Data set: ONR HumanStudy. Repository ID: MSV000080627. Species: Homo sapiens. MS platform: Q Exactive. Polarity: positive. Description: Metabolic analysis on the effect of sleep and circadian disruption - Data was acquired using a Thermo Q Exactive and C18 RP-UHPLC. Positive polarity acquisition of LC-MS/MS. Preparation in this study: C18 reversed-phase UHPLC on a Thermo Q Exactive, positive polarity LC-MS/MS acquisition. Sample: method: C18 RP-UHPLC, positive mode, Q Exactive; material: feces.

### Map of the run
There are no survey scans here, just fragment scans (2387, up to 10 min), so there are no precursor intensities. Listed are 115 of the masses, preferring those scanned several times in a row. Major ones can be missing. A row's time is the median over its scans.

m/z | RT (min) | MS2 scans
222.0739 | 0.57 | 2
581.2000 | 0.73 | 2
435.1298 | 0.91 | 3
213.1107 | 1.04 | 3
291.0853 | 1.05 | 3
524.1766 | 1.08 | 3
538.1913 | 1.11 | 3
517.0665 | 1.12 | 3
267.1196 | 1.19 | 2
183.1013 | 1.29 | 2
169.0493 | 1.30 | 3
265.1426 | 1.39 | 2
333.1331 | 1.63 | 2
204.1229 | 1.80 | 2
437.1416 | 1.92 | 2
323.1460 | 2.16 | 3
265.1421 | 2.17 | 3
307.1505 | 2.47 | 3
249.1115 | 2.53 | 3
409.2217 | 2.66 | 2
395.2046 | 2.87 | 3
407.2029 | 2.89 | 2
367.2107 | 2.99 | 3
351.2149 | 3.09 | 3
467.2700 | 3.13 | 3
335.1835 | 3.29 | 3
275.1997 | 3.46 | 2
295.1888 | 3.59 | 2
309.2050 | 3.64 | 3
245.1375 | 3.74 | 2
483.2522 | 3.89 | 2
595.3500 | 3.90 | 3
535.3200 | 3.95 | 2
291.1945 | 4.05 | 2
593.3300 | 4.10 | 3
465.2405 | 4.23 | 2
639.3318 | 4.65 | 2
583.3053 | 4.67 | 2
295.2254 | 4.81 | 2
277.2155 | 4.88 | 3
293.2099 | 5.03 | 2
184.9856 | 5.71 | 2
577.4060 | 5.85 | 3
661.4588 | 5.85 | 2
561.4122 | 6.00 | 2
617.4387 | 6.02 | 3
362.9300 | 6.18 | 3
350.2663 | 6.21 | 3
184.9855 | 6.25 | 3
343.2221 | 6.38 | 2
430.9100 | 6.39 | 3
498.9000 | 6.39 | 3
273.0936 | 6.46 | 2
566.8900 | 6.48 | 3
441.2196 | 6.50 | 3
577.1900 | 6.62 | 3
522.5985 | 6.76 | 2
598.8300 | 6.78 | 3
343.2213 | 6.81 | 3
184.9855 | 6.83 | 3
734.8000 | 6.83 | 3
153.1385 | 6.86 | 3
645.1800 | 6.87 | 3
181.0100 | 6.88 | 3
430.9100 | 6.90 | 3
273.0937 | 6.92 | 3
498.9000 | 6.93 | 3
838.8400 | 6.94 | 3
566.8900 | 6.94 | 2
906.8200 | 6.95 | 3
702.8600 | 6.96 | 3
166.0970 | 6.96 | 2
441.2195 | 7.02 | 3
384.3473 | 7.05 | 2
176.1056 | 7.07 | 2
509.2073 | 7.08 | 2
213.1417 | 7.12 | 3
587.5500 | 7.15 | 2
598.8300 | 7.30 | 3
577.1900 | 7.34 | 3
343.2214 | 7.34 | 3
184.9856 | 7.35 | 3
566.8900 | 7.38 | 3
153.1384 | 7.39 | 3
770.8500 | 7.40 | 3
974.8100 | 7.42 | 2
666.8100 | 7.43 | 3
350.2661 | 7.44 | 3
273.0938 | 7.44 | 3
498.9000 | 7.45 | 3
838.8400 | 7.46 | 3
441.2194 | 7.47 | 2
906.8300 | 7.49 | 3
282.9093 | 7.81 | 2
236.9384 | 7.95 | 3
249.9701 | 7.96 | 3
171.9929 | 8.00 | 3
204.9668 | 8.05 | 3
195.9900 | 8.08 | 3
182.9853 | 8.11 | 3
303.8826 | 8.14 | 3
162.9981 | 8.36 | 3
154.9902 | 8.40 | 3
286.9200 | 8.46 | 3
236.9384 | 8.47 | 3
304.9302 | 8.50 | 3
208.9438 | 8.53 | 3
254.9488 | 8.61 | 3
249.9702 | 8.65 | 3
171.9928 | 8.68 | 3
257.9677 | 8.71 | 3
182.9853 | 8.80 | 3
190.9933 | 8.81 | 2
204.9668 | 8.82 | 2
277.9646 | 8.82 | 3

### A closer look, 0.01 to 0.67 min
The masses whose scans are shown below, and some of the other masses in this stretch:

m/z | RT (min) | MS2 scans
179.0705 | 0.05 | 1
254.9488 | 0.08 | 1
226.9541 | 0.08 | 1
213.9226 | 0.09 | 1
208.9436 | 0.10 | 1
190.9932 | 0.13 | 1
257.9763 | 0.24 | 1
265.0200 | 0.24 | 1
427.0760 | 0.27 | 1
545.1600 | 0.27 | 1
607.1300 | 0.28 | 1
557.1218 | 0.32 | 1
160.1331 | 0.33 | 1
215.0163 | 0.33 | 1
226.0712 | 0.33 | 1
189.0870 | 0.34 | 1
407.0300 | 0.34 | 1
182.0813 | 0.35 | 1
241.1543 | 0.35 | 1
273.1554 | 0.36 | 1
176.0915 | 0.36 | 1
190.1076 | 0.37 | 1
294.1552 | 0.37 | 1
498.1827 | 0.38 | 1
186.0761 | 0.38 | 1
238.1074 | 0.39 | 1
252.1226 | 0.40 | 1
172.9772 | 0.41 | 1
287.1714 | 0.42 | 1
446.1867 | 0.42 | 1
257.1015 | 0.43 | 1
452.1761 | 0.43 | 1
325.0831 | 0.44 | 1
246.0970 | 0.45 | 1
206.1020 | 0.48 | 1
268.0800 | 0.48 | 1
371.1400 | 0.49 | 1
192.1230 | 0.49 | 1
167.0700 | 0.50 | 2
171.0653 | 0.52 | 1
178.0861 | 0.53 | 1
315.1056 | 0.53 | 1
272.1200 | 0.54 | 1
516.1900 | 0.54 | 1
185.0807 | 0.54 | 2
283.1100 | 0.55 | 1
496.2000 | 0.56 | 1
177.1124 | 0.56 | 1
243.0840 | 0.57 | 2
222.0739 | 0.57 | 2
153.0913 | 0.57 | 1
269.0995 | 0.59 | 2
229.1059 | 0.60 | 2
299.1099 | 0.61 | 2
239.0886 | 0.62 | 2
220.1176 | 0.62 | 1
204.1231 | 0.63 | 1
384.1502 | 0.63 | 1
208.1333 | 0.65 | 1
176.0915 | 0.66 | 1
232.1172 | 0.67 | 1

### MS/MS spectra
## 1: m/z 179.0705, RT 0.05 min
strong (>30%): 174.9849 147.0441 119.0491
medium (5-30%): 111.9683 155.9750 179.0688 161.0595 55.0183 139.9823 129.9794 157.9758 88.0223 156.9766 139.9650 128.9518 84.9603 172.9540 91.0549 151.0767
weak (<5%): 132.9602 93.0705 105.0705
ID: C10H11O3+; most likely C10H10O3 as [M+H]+. No structure assigned. Some main peaks are unassigned, so the spectrum may be mixed.

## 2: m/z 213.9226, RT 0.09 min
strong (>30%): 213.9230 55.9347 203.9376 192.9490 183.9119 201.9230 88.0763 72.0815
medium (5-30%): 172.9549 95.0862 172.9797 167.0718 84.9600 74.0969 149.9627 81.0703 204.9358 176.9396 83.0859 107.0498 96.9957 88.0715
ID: Reads as inorganic or metal-containing ion.

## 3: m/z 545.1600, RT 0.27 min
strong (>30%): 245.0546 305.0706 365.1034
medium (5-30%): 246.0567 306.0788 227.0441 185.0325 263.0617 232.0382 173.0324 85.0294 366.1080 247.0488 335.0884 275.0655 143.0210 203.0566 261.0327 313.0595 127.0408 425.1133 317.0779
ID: Low-mass fragments fit 85.0294 C4H5O2+.

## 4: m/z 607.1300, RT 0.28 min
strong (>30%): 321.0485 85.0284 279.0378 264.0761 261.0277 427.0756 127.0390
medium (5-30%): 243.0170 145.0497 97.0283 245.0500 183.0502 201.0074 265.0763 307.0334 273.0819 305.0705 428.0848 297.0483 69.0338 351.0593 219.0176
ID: Low-mass fragments fit 85.0284 C4H5O2+.

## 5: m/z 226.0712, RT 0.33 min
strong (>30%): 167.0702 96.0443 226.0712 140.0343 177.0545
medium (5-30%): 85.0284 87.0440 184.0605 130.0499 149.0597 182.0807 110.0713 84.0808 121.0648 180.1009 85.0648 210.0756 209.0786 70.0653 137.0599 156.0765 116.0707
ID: C10H12NO5+; most likely C10H11NO5 as [M+H]+. No structure assigned.
Assigned peaks:
  70.0653: C4H8N+
  85.0284: C4H5O2+
  85.0648: C5H9O+
  87.0440: C4H7O2+
  96.0443: C5H6NO+
  121.0648: C8H9O+
  130.0499: C5H8NO3+ loss of C5H4O2
  137.0599: C8H9O2+ loss of C2H3NO3
  140.0343: C6H6NO3+ loss of C4H6O2
  149.0597: C9H9O2+ loss of CH3NO3
  167.0702: C9H11O3+ loss of CHNO2
  182.0807: C9H12NO3+ loss of CO2
  184.0605: C8H10NO4+ loss of C2H2O
  226.0712: precursor

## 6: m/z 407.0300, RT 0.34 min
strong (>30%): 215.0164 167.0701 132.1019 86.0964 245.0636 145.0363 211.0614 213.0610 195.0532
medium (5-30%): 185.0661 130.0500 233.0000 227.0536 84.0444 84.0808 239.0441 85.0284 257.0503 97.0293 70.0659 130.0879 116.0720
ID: Low-mass fragments fit 130.0500 C5H8NO3+, 97.0293 C5H5O2+, 86.0964 C5H12N+, 85.0284 C4H5O2+, 84.0808 C5H10N+, 84.0444 C4H6NO+, 70.0659 C4H8N+. Candidate ion formulas, none certain: C14H16ClN2O8S+ 0.11.

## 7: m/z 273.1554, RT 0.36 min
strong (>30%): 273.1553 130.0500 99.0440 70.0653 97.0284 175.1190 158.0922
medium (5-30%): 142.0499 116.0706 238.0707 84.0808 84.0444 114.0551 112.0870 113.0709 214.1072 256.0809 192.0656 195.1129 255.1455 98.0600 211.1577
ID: C11H21N4O4+; most likely C11H20N4O4 as [M+H]+. No structure assigned. Likely class: Carboxylic acids and derivatives.
Assigned peaks:
  70.0653: C4H8N+
  84.0444: C4H6NO+
  84.0808: C5H10N+
  97.0284: C5H5O2+
  98.0600: C5H8NO+
  99.0440: C5H7O2+
  112.0870: C5H10N3+
  113.0709: C5H9N2O+
  114.0551: C5H8NO2+
  116.0706: C5H10NO2+
  130.0500: C5H8NO3+
  142.0499: C6H8NO3+
  158.0922: C6H12N3O2+
  175.1190: C6H15N4O2+ loss of C5H6O2
  195.1129: C10H15N2O2+ loss of CH6N2O2
  214.1072: C10H16NO4+ loss of CH5N3
  255.1455: C11H19N4O3+ loss of H2O
  273.1553: precursor

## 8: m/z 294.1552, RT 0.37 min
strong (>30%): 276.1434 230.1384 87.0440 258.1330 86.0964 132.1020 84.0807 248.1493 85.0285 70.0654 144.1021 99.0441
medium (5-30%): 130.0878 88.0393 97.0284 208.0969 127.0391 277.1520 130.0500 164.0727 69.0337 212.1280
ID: C12H24NO7+; most likely C12H23NO7 as [M+H]+. No structure assigned.
Assigned peaks:
  69.0337: C4H5O+
  70.0654: C4H8N+
  84.0807: C5H10N+
  85.0285: C4H5O2+
  86.0964: C5H12N+
  87.0440: C4H7O2+
  88.0393: C3H6NO2+
  97.0284: C5H5O2+
  99.0441: C5H7O2+
  127.0391: C6H7O3+
  130.0500: C5H8NO3+
  132.1020: C6H14NO2+
  144.1021: C7H14NO2+
  208.0969: C11H14NO3+
  212.1280: C11H18NO3+
  230.1384: C11H20NO4+ loss of CH2O2 + H2O
  248.1493: C11H22NO5+ loss of CH2O2
  258.1330: C12H20NO5+ loss of 2 H2O
  276.1434: C12H22NO6+ loss of H2O

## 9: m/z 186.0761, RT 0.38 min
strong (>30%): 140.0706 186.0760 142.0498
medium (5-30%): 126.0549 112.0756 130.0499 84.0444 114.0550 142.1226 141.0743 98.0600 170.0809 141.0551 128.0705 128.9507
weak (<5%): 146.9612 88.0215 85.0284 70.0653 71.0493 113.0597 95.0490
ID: Composition C8H12NO4+; not identified further.
Assigned peaks:
  70.0653: C4H8N+
  71.0493: C4H7O+
  84.0444: C4H6NO+
  85.0284: C4H5O2+
  95.0490: C6H7O+ loss of C2H5NO3
  98.0600: C5H8NO+ loss of C3H4O3
  112.0756: C6H10NO+ loss of C2H2O3
  113.0597: C6H9O2+ loss of C2H3NO2
  114.0550: C5H8NO2+ loss of C3H4O2
  126.0549: C6H8NO2+ loss of C2H4O2
  128.0705: C6H10NO2+ loss of C2H2O2
  130.0499: C5H8NO3+ loss of C3H4O
  140.0706: C7H10NO2+ loss of CH2O2
  141.0551: C7H9O3+ loss of CH3NO
  142.0498: C6H8NO3+ loss of C2H4O
  186.0760: precursor

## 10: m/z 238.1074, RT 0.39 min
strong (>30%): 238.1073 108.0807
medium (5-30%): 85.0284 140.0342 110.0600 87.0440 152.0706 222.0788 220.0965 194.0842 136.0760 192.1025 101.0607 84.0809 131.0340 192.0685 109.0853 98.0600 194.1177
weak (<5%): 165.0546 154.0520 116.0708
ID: Composition C12H16NO4+; not identified further.
Assigned peaks:
  84.0809: C5H10N+
  85.0284: C4H5O2+
  87.0440: C4H7O2+
  98.0600: C5H8NO+
  101.0607: C5H9O2+
  108.0807: C7H10N+
  110.0600: C6H8NO+
  116.0708: C5H10NO2+
  131.0340: C5H7O4+
  136.0760: C8H10NO+
  140.0342: C6H6NO3+ loss of C6H10O
  152.0706: C8H10NO2+ loss of C4H6O2
  165.0546: C9H9O3+ loss of C3H7NO
  192.1025: C11H14NO2+ loss of CH2O2
  194.1177: C11H16NO2+ loss of CO2
  220.0965: C12H14NO3+ loss of H2O
  238.1073: precursor

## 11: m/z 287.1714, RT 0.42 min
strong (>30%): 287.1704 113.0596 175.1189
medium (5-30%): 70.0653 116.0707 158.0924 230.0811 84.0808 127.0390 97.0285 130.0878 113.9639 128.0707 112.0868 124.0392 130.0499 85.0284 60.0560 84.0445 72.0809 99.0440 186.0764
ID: C12H23N4O4+; most likely C12H22N4O4 as [M+H]+. No structure assigned. Likely class: Carboxylic acids and derivatives.
Assigned peaks:
  70.0653: C4H8N+
  72.0809: C4H10N+
  84.0445: C4H6NO+
  84.0808: C5H10N+
  85.0284: C4H5O2+
  97.0285: C5H5O2+
  99.0440: C5H7O2+
  112.0868: C5H10N3+
  113.0596: C6H9O2+
  116.0707: C5H10NO2+
  124.0392: C6H6NO2+
  127.0390: C6H7O3+
  128.0707: C6H10NO2+
  130.0499: C5H8NO3+
  158.0924: C6H12N3O2+
  175.1189: C6H15N4O2+
  186.0764: C8H12NO4+
  287.1704: precursor
Ranked candidates for C12H22N4O4 [M+H]+:
  CC(=O)CCCC(=O)NC(CCCNC(=N)N)C(=O)O (in silico) (0.13)
  other (0.87)

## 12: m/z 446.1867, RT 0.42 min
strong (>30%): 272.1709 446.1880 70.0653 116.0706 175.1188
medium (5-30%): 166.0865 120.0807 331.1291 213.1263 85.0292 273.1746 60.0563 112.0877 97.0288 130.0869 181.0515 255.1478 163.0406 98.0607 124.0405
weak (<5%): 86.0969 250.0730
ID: C17H28N5O9+; most likely C17H27N5O9 as [M+H]+. No structure assigned. Likely class: Carboxylic acids and derivatives.
Assigned peaks:
  70.0653: C4H8N+
  85.0292: C4H5O2+
  86.0969: C5H12N+
  97.0288: C5H5O2+
  98.0607: C5H8NO+
  112.0877: C5H10N3+
  116.0706: C5H10NO2+
  120.0807: C8H10N+
  124.0405: C6H6NO2+
  130.0869: C6H12NO2+
  166.0865: C9H12NO2+
  175.1188: C6H15N4O2+
  272.1709: C11H22N5O3+
  446.1880: precursor

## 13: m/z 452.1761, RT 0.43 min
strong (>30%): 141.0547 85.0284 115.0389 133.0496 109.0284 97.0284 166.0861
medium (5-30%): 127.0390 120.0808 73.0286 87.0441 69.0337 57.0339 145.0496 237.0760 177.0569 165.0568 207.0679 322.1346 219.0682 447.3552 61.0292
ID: Composition C18H30NO12+; not identified further.
Assigned peaks:
  57.0339: C3H5O+
  61.0292: C2H5O2+
  69.0337: C4H5O+
  73.0286: C3H5O2+
  85.0284: C4H5O2+
  87.0441: C4H7O2+
  97.0284: C5H5O2+
  109.0284: C6H5O2+
  115.0389: C5H7O3+
  127.0390: C6H7O3+
  133.0496: C5H9O4+
  141.0547: C7H9O3+
  145.0496: C6H9O4+
  166.0861: C9H12NO2+
  237.0760: C12H13O5+

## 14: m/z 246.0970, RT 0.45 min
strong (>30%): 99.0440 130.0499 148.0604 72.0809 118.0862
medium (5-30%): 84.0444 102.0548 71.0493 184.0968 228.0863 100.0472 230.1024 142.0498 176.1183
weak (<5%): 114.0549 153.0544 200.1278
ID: Likely 2-(4-oxopentanoylamino)pentanedioic acid, CC(=O)CCC(=O)NC(CCC(=O)O)C(=O)O (C10H15NO6, [M+H]+). Likely class: Carboxylic acids and derivatives.
Assigned peaks:
  71.0493: C4H7O+
  72.0809: C4H10N+
  84.0444: C4H6NO+
  99.0440: C5H7O2+
  102.0548: C4H8NO2+
  114.0549: C5H8NO2+
  118.0862: C5H12NO2+
  130.0499: C5H8NO3+
  142.0498: C6H8NO3+
  148.0604: C5H10NO4+ loss of C5H6O2
  153.0544: C8H9O3+ loss of C2H7NO3
  184.0968: C9H14NO3+ loss of CH2O3
  228.0863: C10H14NO5+ loss of H2O
Ranked candidates for C10H15NO6 [M+H]+:
  2-(4-oxopentanoylamino)pentanedioic acid, CC(=O)CCC(=O)NC(CCC(=O)O)C(=O)O (0.71)
  other (0.29)

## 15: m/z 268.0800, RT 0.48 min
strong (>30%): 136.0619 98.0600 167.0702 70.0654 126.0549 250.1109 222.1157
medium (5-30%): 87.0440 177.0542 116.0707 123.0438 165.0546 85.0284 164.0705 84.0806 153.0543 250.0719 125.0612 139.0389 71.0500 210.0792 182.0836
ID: Elutes with scan 14, and together they fit one molecule, C10H15NO6, as [M+H]+ there and [M+Na]+ here. From this scan alone: Neutral losses: C5H7NO3 to 139.0389. Low-mass fragments fit 116.0707 C5H10NO2+, 87.0440 C4H7O2+, 85.0284 C4H5O2+, 84.0806 C5H10N+, 71.0500 C4H7O+, 70.0654 C4H8N+.

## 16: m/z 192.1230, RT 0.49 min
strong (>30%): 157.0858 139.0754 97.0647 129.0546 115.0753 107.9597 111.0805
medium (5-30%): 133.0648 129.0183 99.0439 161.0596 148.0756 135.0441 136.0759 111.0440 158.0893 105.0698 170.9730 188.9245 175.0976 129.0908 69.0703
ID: C8H18NO4+; most likely C8H14O4 as [M+NH4]+. No structure assigned.
Assigned peaks:
  69.0703: C5H9+
  97.0647: C6H9O+
  99.0439: C5H7O2+
  111.0440: C6H7O2+
  111.0805: C7H11O+
  115.0753: C6H11O2+ loss of C2H7NO2
  129.0546: C6H9O3+
  129.0908: C7H13O2+ loss of CH5NO2
  139.0754: C8H11O2+ loss of 2 H2O + NH3
  157.0858: C8H13O3+ loss of H2O + NH3
  175.0976: C8H15O4+ loss of NH3

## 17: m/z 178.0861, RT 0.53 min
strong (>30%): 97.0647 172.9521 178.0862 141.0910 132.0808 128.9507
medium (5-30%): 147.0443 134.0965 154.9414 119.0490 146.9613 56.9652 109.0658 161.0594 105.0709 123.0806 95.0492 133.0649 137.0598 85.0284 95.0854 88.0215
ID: C10H12NO2+; most likely C10H11NO2 as [M+H]+. No structure assigned.
Assigned peaks:
  85.0284: C4H5O2+ loss of C6H7N
  95.0492: C6H7O+ loss of C4H5NO
  95.0854: C7H11+ loss of C3HNO2
  97.0647: C6H9O+ loss of C4H3NO
  105.0709: C8H9+ loss of C2H3NO2
  109.0658: C7H9O+ loss of C3H3NO
  119.0490: C8H7O+ loss of C2H5NO
  132.0808: C9H10N+ loss of CH2O2
  133.0649: C9H9O+ loss of CH3NO
  134.0965: C9H12N+ loss of CO2
  137.0598: C8H9O2+ loss of C2H3N
  147.0443: C9H7O2+ loss of CH5N
  161.0594: C10H9O2+ loss of NH3
  178.0862: precursor
Ranked candidates:
  6-Methylcoumarin, Cc1ccc2oc(=O)ccc2c1 as [M+NH4]+ (0.07)
  CC12C=CC(=O)C(C)(O1)C(C#N)C2 as [M+H]+ (0.04)
  N-Acetyldopamine, CC(=O)NCCc1ccc(O)c(O)c1 as [M+H-H2O]+ (0.03)
  other (0.86)

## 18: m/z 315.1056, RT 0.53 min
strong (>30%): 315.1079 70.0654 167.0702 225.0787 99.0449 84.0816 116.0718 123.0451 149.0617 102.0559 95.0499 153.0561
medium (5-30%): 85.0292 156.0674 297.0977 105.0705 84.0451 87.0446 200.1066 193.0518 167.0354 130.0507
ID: Low-mass fragments fit 123.0451 C7H7O2+, 116.0718 C5H10NO2+, 105.0705 C8H9+, 102.0559 C4H8NO2+, 99.0449 C5H7O2+, 95.0499 C6H7O+, 87.0446 C4H7O2+, 85.0292 C4H5O2+, 84.0816 C5H10N+, 84.0451 C4H6NO+, 70.0654 C4H8N+. Candidate ion formulas, none certain: C13H16N4NaO4+ 0.09.

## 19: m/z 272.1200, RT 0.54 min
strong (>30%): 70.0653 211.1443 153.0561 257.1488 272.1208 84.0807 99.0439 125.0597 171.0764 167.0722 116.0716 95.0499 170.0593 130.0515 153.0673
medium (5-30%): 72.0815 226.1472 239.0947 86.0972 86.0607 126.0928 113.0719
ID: Low-mass fragments fit 113.0719 C5H9N2O+, 84.0807 C5H10N+, 72.0815 C4H10N+, 70.0653 C4H8N+.

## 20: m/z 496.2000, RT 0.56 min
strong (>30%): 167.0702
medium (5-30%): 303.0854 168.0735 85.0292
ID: C20H34NO13+; most likely C20H30O13 as [M+NH4]+. No structure assigned.
Assigned peaks:
  85.0292: C4H5O2+
  167.0702: C9H11O3+

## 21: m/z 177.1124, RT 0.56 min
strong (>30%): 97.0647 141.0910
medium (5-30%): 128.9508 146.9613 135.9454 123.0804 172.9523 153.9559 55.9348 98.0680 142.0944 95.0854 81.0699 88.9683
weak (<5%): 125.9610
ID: C8H17O4+; most likely C8H16O4 as [M+H]+. No structure assigned.
Assigned peaks:
  81.0699: C6H9+
  95.0854: C7H11+
  97.0647: C6H9O+
  141.0910: C8H13O2+ loss of 2 H2O
Ranked candidates for C8H16O4 [M+H]+:
  CC(O)C1(O)CCC(O)OC1C (in silico) (0.18)
  2,3-Dihydropyrenophorolic acid, CC(O)CCC(O)CCC(=O)O (0.04)
  other (0.78)

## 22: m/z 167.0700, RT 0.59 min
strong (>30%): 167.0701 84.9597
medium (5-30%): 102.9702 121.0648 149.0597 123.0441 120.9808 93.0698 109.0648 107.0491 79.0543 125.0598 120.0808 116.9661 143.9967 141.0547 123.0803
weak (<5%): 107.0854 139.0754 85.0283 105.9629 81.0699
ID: Composition C9H11O3+; not identified further. A better scan would help confirm this.

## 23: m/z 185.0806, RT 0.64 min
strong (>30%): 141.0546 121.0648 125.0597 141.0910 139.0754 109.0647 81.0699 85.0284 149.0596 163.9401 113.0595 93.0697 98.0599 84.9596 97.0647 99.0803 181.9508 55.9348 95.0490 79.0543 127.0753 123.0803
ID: C9H13O4+; most likely C9H12O4 as [M+H]+. No structure assigned.
Assigned peaks:
  79.0543: C6H7+
  81.0699: C6H9+
  85.0284: C4H5O2+
  93.0697: C7H9+ loss of C2H4O4
  95.0490: C6H7O+ loss of C3H6O3
  97.0647: C6H9O+ loss of C3H4O3
  99.0803: C6H11O+ loss of C3H2O3
  109.0647: C7H9O+ loss of C2H4O3
  113.0595: C6H9O2+ loss of C3H4O2
  121.0648: C8H9O+ loss of CH2O2 + H2O
  125.0597: C7H9O2+ loss of C2H4O2
  127.0753: C7H11O2+ loss of C2H2O2
  139.0754: C8H11O2+ loss of CH2O2
  141.0546: C7H9O3+ loss of C2H4O
  141.0910: C8H13O2+ loss of CO2
  149.0596: C9H9O2+ loss of 2 H2O

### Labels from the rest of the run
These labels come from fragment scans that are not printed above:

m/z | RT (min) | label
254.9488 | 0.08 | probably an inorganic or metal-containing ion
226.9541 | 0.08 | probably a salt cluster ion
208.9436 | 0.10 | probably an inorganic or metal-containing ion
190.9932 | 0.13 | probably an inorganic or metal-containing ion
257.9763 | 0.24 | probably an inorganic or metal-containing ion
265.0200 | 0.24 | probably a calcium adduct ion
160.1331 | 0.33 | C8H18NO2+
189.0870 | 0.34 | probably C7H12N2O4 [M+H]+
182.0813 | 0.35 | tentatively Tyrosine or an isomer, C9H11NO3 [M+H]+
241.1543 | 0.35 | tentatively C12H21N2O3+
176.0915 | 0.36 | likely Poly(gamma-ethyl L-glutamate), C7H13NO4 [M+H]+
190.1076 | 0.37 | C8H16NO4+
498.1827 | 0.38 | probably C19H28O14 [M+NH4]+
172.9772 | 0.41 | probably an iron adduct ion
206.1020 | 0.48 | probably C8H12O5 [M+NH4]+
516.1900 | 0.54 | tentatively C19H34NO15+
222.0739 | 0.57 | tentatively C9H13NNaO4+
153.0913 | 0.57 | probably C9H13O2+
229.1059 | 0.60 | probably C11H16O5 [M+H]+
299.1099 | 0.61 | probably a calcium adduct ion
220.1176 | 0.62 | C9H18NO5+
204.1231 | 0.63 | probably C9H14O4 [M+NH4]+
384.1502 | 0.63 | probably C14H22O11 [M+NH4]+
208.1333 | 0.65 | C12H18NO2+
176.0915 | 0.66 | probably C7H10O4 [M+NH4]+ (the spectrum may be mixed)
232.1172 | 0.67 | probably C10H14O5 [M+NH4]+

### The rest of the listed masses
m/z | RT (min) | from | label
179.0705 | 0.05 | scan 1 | probably C10H10O3 [M+H]+ (the spectrum may be mixed)
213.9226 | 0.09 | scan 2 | probably an inorganic or metal-containing ion
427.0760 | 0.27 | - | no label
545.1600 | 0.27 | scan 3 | no label
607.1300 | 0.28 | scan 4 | no label
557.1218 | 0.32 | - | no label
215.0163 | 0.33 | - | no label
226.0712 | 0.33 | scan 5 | probably C10H11NO5 [M+H]+
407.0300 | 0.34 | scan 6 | no label
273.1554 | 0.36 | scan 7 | probably C11H20N4O4 [M+H]+
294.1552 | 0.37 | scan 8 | probably C12H23NO7 [M+H]+
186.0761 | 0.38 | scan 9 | C8H12NO4+
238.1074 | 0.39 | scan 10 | C12H16NO4+
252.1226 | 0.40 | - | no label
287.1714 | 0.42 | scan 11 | probably C12H22N4O4 [M+H]+
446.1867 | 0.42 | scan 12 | probably C17H27N5O9 [M+H]+
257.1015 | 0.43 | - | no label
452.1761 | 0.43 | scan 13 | C18H30NO12+
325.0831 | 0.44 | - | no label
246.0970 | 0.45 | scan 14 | likely 2-(4-oxopentanoylamino)pentanedioic acid, C10H15NO6 [M+H]+
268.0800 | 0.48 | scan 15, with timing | probably [M+Na]+ of the molecule that gives 246.0970 (likely 2-(4-oxopentanoylamino)pentanedioic acid)
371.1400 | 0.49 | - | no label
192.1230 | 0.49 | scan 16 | probably C8H14O4 [M+NH4]+
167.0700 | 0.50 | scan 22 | probably C9H11O3+
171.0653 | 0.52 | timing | probably [M+H-H2O]+ of the molecule that gives 206.1020 (C8H12O5)
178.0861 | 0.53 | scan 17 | probably C10H11NO2 [M+H]+
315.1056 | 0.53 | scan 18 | no label
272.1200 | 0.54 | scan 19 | no label
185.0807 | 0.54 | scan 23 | probably C9H12O4 [M+H]+
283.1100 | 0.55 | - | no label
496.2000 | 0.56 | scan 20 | probably C20H30O13 [M+NH4]+
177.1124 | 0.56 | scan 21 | probably C8H16O4 [M+H]+
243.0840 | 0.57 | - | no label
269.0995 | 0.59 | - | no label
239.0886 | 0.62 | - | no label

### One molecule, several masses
- At 0.45 min, 2 masses probably come from one molecule, likely 2-(4-oxopentanoylamino)pentanedioic acid (C10H15NO6): 246.0970 [M+H]+ and 268.0800 [M+Na]+.
- At 0.48 min, 2 masses probably come from one molecule, C8H12O5: 206.1020 [M+NH4]+ and 171.0653 [M+H-H2O]+.